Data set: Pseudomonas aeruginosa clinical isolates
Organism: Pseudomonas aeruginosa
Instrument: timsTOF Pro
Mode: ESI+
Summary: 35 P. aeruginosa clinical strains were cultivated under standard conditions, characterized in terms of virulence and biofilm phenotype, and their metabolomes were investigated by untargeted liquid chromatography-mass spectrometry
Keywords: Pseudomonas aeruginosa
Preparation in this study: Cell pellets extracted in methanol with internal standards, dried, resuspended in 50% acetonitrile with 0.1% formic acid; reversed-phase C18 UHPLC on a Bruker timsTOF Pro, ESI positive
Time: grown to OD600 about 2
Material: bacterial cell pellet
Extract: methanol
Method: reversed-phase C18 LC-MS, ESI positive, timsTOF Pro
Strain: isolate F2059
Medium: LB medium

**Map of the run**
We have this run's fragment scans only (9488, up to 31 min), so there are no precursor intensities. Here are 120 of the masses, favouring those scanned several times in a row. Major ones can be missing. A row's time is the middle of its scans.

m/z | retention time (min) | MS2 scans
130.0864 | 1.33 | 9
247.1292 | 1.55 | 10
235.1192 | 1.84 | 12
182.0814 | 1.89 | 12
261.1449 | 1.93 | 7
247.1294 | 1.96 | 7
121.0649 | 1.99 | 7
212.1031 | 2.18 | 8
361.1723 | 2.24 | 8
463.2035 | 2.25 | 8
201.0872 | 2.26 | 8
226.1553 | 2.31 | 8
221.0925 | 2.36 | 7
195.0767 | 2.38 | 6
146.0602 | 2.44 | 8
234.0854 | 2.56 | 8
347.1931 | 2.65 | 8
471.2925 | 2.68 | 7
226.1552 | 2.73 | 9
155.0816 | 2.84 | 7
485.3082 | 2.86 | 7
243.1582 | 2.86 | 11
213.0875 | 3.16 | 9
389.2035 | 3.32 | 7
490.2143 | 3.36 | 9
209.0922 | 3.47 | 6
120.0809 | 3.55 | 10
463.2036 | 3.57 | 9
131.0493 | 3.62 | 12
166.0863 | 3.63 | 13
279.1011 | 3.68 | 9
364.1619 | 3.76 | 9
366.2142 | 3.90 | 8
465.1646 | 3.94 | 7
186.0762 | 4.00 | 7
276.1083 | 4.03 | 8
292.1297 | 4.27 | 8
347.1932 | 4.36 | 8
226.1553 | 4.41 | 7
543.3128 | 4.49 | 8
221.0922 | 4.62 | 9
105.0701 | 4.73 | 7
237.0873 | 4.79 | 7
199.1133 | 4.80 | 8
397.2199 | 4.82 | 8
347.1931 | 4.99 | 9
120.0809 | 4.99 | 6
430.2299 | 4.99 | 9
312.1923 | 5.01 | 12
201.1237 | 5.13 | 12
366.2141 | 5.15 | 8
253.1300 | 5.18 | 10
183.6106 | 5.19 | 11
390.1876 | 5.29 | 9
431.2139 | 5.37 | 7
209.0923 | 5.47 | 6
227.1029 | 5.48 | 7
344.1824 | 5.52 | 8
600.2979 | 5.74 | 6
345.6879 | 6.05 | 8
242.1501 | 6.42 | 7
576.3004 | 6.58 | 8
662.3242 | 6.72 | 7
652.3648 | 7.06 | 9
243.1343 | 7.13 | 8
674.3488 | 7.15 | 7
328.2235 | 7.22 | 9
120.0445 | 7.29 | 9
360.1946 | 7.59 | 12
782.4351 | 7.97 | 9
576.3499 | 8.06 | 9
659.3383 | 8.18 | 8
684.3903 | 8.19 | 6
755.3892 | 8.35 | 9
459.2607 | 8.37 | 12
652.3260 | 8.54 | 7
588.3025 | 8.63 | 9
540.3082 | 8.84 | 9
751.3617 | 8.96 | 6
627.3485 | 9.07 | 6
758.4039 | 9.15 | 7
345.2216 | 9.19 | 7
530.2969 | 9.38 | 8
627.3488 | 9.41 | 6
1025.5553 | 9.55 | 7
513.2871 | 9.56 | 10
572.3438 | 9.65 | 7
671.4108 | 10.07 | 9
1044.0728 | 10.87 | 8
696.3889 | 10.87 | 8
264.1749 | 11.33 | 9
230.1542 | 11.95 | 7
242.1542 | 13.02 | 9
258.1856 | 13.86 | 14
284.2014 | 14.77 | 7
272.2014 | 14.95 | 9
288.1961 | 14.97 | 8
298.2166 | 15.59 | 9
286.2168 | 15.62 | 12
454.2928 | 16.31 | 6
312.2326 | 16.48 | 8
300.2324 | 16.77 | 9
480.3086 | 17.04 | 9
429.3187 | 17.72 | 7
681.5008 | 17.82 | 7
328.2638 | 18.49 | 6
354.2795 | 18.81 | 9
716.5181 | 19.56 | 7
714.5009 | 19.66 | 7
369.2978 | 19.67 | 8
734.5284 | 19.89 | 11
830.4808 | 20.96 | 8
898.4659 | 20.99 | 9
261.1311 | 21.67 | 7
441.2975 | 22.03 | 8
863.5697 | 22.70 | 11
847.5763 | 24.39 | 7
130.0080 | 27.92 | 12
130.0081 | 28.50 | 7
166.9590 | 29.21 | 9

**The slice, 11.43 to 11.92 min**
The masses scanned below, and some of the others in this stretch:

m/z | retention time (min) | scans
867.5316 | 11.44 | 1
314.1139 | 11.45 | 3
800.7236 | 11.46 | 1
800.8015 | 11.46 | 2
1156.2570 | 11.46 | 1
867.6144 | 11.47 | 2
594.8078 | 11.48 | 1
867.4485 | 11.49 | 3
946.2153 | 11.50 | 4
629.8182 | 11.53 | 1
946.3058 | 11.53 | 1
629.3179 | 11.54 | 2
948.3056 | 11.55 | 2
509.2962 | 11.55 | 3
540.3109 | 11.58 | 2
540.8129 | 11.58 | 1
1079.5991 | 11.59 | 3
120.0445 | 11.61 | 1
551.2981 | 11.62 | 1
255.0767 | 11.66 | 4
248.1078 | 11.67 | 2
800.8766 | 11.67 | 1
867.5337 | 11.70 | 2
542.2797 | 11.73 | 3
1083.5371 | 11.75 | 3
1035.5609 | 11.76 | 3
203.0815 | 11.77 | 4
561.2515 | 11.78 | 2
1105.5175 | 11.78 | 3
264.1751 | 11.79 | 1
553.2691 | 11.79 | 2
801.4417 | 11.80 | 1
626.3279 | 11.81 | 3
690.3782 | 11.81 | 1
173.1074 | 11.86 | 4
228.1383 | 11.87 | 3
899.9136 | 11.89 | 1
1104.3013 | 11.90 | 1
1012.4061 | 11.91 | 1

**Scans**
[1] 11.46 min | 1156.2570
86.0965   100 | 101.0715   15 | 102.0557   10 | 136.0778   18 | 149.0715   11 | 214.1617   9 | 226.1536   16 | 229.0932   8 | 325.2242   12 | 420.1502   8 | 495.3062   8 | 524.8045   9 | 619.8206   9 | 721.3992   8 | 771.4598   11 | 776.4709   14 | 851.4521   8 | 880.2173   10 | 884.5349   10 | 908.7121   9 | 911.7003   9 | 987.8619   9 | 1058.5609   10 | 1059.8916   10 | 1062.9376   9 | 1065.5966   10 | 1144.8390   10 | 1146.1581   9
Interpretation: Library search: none. Formula: undetermined. Fragments with one fitting formula: 102.0557 C4H8NO2+, 101.0715 C4H9N2O+, 86.0965 C5H12N+.

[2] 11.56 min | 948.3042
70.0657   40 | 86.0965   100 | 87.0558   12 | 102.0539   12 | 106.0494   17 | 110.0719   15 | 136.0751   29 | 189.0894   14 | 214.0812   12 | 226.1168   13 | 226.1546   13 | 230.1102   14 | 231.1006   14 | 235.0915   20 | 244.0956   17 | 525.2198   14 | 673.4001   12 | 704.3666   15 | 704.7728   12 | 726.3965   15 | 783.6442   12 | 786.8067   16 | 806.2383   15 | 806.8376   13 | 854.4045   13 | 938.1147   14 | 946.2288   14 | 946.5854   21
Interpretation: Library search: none. Formula: undetermined. Fragments with one fitting formula: 106.0494 C3H8NO3+, 87.0558 C3H7N2O+, 86.0965 C5H12N+, 70.0657 C4H8N+.

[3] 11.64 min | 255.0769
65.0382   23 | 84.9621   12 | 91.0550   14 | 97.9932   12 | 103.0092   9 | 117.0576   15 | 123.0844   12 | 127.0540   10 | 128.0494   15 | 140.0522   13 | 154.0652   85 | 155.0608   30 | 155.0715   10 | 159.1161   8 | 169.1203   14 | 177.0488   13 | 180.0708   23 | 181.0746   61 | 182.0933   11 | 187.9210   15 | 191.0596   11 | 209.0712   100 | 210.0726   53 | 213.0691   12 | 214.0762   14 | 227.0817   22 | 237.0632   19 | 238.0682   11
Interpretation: Ion C14H11N2O3+, likely [M+H]+ of C14H10N2O3; structure open.
Peaks:
- 227.0817: C13H11N2O2+
- 209.0712: C13H9N2O+
- 191.0596: C13H7N2+
- 155.0608: C10H7N2+
- 154.0652: C11H8N+
- 128.0494: C9H6N+
- 127.0540: C10H7+
- 117.0576: C8H7N+•
- 91.0550: C7H7+
- 65.0382: C5H5+

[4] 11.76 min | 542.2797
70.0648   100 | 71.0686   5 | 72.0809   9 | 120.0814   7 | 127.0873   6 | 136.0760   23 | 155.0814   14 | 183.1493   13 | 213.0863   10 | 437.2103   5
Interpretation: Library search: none. Formula: undetermined. Fragments with one fitting formula: 136.0760 C8H10NO+, 127.0873 C6H11N2O+, 120.0814 C8H10N+, 72.0809 C4H10N+, 70.0648 C4H8N+.

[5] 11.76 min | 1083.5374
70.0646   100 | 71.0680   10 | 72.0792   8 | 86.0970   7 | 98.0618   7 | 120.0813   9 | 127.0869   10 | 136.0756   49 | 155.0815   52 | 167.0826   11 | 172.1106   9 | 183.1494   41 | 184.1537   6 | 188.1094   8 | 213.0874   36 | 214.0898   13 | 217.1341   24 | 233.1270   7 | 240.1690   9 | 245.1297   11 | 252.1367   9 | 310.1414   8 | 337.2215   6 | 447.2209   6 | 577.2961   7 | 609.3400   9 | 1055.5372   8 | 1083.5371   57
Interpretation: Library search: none. Formula: undetermined. Fragments with one fitting formula: 155.0815 C7H11N2O2+, 127.0869 C6H11N2O+, 120.0813 C8H10N+, 86.0970 C5H12N+, 70.0646 C4H8N+.

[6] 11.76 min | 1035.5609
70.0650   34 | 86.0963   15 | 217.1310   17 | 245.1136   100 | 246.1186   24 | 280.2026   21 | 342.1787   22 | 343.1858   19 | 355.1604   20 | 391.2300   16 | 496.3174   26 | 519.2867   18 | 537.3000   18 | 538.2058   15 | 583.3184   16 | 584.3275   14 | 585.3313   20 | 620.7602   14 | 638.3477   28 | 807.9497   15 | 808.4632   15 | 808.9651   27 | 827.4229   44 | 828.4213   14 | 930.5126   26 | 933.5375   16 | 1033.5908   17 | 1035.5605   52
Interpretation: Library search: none. Formula: undetermined. Fragments with one fitting formula: 86.0963 C5H12N+, 70.0650 C4H8N+.

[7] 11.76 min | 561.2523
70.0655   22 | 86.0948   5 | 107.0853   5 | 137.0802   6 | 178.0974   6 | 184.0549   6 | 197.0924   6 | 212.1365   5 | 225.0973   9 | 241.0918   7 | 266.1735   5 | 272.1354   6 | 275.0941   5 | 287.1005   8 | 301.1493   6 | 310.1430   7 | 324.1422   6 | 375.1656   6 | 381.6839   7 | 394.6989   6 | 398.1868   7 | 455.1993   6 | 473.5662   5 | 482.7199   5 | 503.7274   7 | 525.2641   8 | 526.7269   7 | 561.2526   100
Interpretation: Ion formula probably C22H37N6O11+. The call may need more than this one scan.
Peaks:
- 561.2526: C22H37N6O11+ (precursor)
- 455.1993: C16H31N4O11+
- 375.1656: C17H27O9+
- 310.1430: C19H20NO3+
- 301.1493: C11H25O9+
- 241.0918: C8H17O8+
- 225.0973: C8H17O7+
- 212.1365: C5H18N5O4+
- 197.0924: C9H13N2O3+
- 178.0974: C9H12N3O+
- 137.0802: C5H13O4+
- 107.0853: C8H11+
- 70.0655: C4H8N+

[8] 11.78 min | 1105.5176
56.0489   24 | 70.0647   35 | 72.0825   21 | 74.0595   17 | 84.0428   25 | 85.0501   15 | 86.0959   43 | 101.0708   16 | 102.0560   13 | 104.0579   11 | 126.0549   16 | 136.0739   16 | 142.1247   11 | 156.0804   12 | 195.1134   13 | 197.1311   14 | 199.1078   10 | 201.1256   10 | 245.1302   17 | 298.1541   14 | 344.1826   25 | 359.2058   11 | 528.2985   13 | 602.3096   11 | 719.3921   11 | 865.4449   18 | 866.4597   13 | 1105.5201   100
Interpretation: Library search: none. Formula: undetermined. Fragments with one fitting formula: 156.0804 C11H10N+, 126.0549 C6H8NO2+, 101.0708 C4H9N2O+, 86.0959 C5H12N+, 74.0595 C3H8NO+, 70.0647 C4H8N+, 56.0489 C3H6N+.

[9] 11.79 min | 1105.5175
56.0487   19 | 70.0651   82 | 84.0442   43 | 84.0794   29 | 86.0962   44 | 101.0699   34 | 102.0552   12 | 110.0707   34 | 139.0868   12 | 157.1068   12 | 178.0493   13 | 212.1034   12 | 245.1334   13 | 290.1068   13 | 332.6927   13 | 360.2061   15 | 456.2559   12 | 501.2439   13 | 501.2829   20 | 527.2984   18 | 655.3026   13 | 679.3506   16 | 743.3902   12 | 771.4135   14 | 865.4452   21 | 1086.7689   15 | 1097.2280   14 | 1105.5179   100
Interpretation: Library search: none. Formula: undetermined. Fragments with one fitting formula: 139.0868 C7H11N2O+, 110.0707 C5H8N3+, 102.0552 C4H8NO2+, 86.0962 C5H12N+, 84.0442 C4H6NO+, 70.0651 C4H8N+.

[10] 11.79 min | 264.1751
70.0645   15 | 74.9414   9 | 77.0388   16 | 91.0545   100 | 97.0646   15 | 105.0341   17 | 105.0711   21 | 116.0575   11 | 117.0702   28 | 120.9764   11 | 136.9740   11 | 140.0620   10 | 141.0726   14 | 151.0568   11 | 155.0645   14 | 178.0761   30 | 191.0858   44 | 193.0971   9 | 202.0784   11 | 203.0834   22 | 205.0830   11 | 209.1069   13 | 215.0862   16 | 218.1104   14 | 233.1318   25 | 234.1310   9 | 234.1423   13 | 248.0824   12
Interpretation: Tentatively Nortriptyline, CNCCC=C1c2ccccc2CCc2ccccc21 (C19H21N, [M+H]+).

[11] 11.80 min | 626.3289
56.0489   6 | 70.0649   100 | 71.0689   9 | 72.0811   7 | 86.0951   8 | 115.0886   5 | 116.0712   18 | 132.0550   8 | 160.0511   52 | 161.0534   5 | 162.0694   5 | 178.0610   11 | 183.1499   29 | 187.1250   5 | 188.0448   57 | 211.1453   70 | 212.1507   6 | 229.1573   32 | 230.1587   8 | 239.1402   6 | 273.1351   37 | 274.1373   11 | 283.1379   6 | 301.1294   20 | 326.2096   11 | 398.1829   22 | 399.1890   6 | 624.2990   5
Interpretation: Ion C31H44N7O7+, likely [M+H]+ of C31H43N7O7; structure open. A better scan would help confirm this.
Peaks:
- 398.1829: C20H24N5O4+
- 326.2096: C17H24N7+
- 273.1351: C14H17N4O2+
- 239.1402: C12H19N2O3+
- 229.1573: C14H19N3+•
- 211.1453: C11H19N2O2+
- 188.0448: C9H6N3O2+
- 183.1499: C10H19N2O+
- 178.0610: C8H8N3O2+
- 160.0511: C8H6N3O+
- 132.0550: C7H6N3+
- 116.0712: C5H10NO2+
- 72.0811: C4H10N+
- 70.0649: C4H8N+
- 56.0489: C3H6N+

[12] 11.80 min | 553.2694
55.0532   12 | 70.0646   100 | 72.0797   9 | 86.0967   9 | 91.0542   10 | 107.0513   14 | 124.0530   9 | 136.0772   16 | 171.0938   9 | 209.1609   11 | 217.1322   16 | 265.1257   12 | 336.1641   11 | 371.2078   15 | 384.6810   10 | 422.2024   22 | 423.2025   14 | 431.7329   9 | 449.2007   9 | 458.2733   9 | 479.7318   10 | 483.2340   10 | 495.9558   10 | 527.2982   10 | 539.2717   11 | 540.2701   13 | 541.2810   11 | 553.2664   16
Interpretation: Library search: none. Formula: undetermined. Fragments with one fitting formula: 91.0542 C7H7+, 86.0967 C5H12N+, 70.0646 C4H8N+.

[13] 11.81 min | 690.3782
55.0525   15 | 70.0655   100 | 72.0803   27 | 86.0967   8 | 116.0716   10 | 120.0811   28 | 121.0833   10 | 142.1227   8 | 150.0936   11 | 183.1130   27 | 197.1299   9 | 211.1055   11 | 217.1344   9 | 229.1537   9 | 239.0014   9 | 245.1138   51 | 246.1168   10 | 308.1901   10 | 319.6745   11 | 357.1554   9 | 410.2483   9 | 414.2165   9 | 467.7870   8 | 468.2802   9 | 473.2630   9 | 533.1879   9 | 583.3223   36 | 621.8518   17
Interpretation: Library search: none. Formula: undetermined. Fragments with one fitting formula: 142.1227 C8H16NO+, 120.0811 C8H10N+, 86.0967 C5H12N+, 72.0803 C4H10N+, 70.0655 C4H8N+.

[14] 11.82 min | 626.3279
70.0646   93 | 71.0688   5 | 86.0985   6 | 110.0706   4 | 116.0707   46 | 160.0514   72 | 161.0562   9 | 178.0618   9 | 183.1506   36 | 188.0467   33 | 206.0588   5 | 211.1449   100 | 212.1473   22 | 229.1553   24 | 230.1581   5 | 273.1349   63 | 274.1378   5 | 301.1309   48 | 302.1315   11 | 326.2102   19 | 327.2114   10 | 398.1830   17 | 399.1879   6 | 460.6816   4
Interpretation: Ion formula probably C31H44N7O7+. A better scan would help confirm this.
Peaks:
- 398.1830: C20H24N5O4+
- 327.2114: C25H27+
- 326.2102: C17H24N7+
- 273.1349: C14H17N4O2+
- 229.1553: C11H21N2O3+
- 211.1449: C11H19N2O2+
- 188.0467: C11H8O3+•
- 178.0618: C8H8N3O2+
- 160.0514: C8H6N3O+
- 116.0707: C5H10NO2+
- 110.0706: C5H8N3+
- 70.0646: C4H8N+

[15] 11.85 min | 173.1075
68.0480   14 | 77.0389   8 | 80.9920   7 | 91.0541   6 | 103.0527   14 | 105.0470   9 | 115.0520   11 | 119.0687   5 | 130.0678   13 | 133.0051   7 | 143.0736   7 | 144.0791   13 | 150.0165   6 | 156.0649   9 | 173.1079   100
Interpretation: The ion is C11H13N2+.

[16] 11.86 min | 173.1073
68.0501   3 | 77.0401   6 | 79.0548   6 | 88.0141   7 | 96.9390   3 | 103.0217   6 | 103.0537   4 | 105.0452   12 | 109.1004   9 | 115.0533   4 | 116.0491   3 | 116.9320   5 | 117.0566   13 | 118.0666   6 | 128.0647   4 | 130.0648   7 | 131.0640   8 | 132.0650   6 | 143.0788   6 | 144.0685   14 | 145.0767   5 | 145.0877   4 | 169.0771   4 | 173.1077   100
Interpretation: Ion formula probably C11H13N2+. A better scan would help confirm this.

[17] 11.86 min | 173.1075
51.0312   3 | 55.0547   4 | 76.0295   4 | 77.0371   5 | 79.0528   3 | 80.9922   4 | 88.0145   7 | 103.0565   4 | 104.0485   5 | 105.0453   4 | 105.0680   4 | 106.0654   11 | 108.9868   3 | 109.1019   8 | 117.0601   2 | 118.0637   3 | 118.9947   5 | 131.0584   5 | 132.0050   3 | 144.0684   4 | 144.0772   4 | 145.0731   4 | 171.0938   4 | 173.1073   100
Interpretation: Ion formula probably C11H13N2+.

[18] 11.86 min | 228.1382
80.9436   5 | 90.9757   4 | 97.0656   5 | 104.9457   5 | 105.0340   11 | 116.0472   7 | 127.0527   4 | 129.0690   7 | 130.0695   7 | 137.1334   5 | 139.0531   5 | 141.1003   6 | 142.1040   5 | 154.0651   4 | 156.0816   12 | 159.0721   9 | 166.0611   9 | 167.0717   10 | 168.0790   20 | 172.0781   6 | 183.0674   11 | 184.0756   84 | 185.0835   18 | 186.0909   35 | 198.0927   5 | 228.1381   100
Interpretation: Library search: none. Tentative formulas, best first: C15H18NO+, score 0.91. If right, neutral C15H17NO, [M+H]+. If C15H18NO+: fragments: 186.0909 C12H12NO+, 184.0756 C12H10NO+, 156.0816 C11H10N+, 154.0651 C11H8N+, 129.0690 C10H9+, 105.0340 C7H5O+, 97.0656 C6H9O+. Neutral losses: C3H6 to 186.0909.

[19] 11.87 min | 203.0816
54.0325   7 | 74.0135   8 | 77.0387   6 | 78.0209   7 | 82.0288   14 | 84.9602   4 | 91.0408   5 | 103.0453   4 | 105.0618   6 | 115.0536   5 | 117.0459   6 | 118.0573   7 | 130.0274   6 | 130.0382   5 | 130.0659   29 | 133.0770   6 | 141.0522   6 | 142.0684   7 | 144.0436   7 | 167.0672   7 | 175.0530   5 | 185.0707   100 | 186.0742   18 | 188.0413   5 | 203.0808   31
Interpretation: Tentatively Vasicinone, O=c1c2ccccc2nc2n1CCC2O (C11H10N2O2, [M+H]+).
Peaks:
- 203.0808: C11H11N2O2+ (precursor)
- 185.0707: C11H9N2O+
- 144.0436: C9H6NO+
- 133.0770: C8H9N2+
- 130.0659: C9H8N+
- 115.0536: C9H7+
- 82.0288: C4H4NO+
- 77.0387: C6H5+
Possible structures for C11H10N2O2 [M+H]+ (probability):
- Vasicinone, O=c1c2ccccc2nc2n1CCC2O: 0.58
- something else: 0.42

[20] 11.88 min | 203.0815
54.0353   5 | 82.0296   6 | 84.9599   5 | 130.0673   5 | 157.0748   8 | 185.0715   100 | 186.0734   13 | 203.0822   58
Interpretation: Tentatively Vasicinone, O=c1c2ccccc2nc2n1CCC2O (C11H10N2O2, [M+H]+). A better scan would help confirm this.
Peaks:
- 203.0822: C11H11N2O2+ (precursor)
- 185.0715: C11H9N2O+
- 82.0296: C4H4NO+
Possible structures for C11H10N2O2 [M+H]+ (probability):
- Vasicinone, O=c1c2ccccc2nc2n1CCC2O: 0.54
- something else: 0.46

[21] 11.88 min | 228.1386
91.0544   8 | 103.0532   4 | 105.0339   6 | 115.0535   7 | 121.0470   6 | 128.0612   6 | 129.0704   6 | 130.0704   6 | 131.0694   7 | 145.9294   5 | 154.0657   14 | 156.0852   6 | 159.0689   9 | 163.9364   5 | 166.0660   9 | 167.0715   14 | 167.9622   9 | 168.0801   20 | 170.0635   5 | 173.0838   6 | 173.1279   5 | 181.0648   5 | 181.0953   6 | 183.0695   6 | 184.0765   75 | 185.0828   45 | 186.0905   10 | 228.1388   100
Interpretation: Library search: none. Formula: undetermined. Fragments with one fitting formula: 129.0704 C10H9+, 91.0544 C7H7+.

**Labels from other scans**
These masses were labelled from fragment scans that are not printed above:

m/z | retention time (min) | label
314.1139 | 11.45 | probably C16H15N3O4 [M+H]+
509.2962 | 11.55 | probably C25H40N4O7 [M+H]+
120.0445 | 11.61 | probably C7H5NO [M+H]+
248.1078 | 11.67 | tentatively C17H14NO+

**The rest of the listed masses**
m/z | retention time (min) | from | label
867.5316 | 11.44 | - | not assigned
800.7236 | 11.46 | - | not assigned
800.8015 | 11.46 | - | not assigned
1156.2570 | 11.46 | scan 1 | not assigned
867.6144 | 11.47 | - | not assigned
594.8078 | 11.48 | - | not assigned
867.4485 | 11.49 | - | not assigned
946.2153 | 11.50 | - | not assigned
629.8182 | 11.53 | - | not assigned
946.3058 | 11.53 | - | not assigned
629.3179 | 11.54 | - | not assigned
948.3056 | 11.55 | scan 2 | not assigned
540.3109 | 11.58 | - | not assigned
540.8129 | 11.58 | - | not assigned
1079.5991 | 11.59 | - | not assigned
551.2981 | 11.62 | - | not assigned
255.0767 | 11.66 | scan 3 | probably C14H10N2O3 [M+H]+
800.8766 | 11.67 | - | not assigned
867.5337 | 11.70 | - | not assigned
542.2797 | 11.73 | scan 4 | not assigned
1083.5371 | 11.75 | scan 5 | not assigned
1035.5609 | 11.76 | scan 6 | not assigned
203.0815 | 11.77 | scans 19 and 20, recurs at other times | tentatively Vasicinone, C11H10N2O2 [M+H]+ (perhaps background, or a peak's tail)
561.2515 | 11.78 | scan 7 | tentatively C22H37N6O11+
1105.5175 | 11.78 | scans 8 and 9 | not assigned
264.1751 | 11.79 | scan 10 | tentatively Nortriptyline, C19H21N [M+H]+
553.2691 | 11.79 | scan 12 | not assigned
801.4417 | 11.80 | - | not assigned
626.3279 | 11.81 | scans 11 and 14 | probably C31H43N7O7 [M+H]+
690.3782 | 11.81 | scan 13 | not assigned
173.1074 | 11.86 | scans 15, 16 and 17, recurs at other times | probably C11H13N2+ (perhaps background, or a peak's tail)
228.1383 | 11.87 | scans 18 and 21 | not assigned
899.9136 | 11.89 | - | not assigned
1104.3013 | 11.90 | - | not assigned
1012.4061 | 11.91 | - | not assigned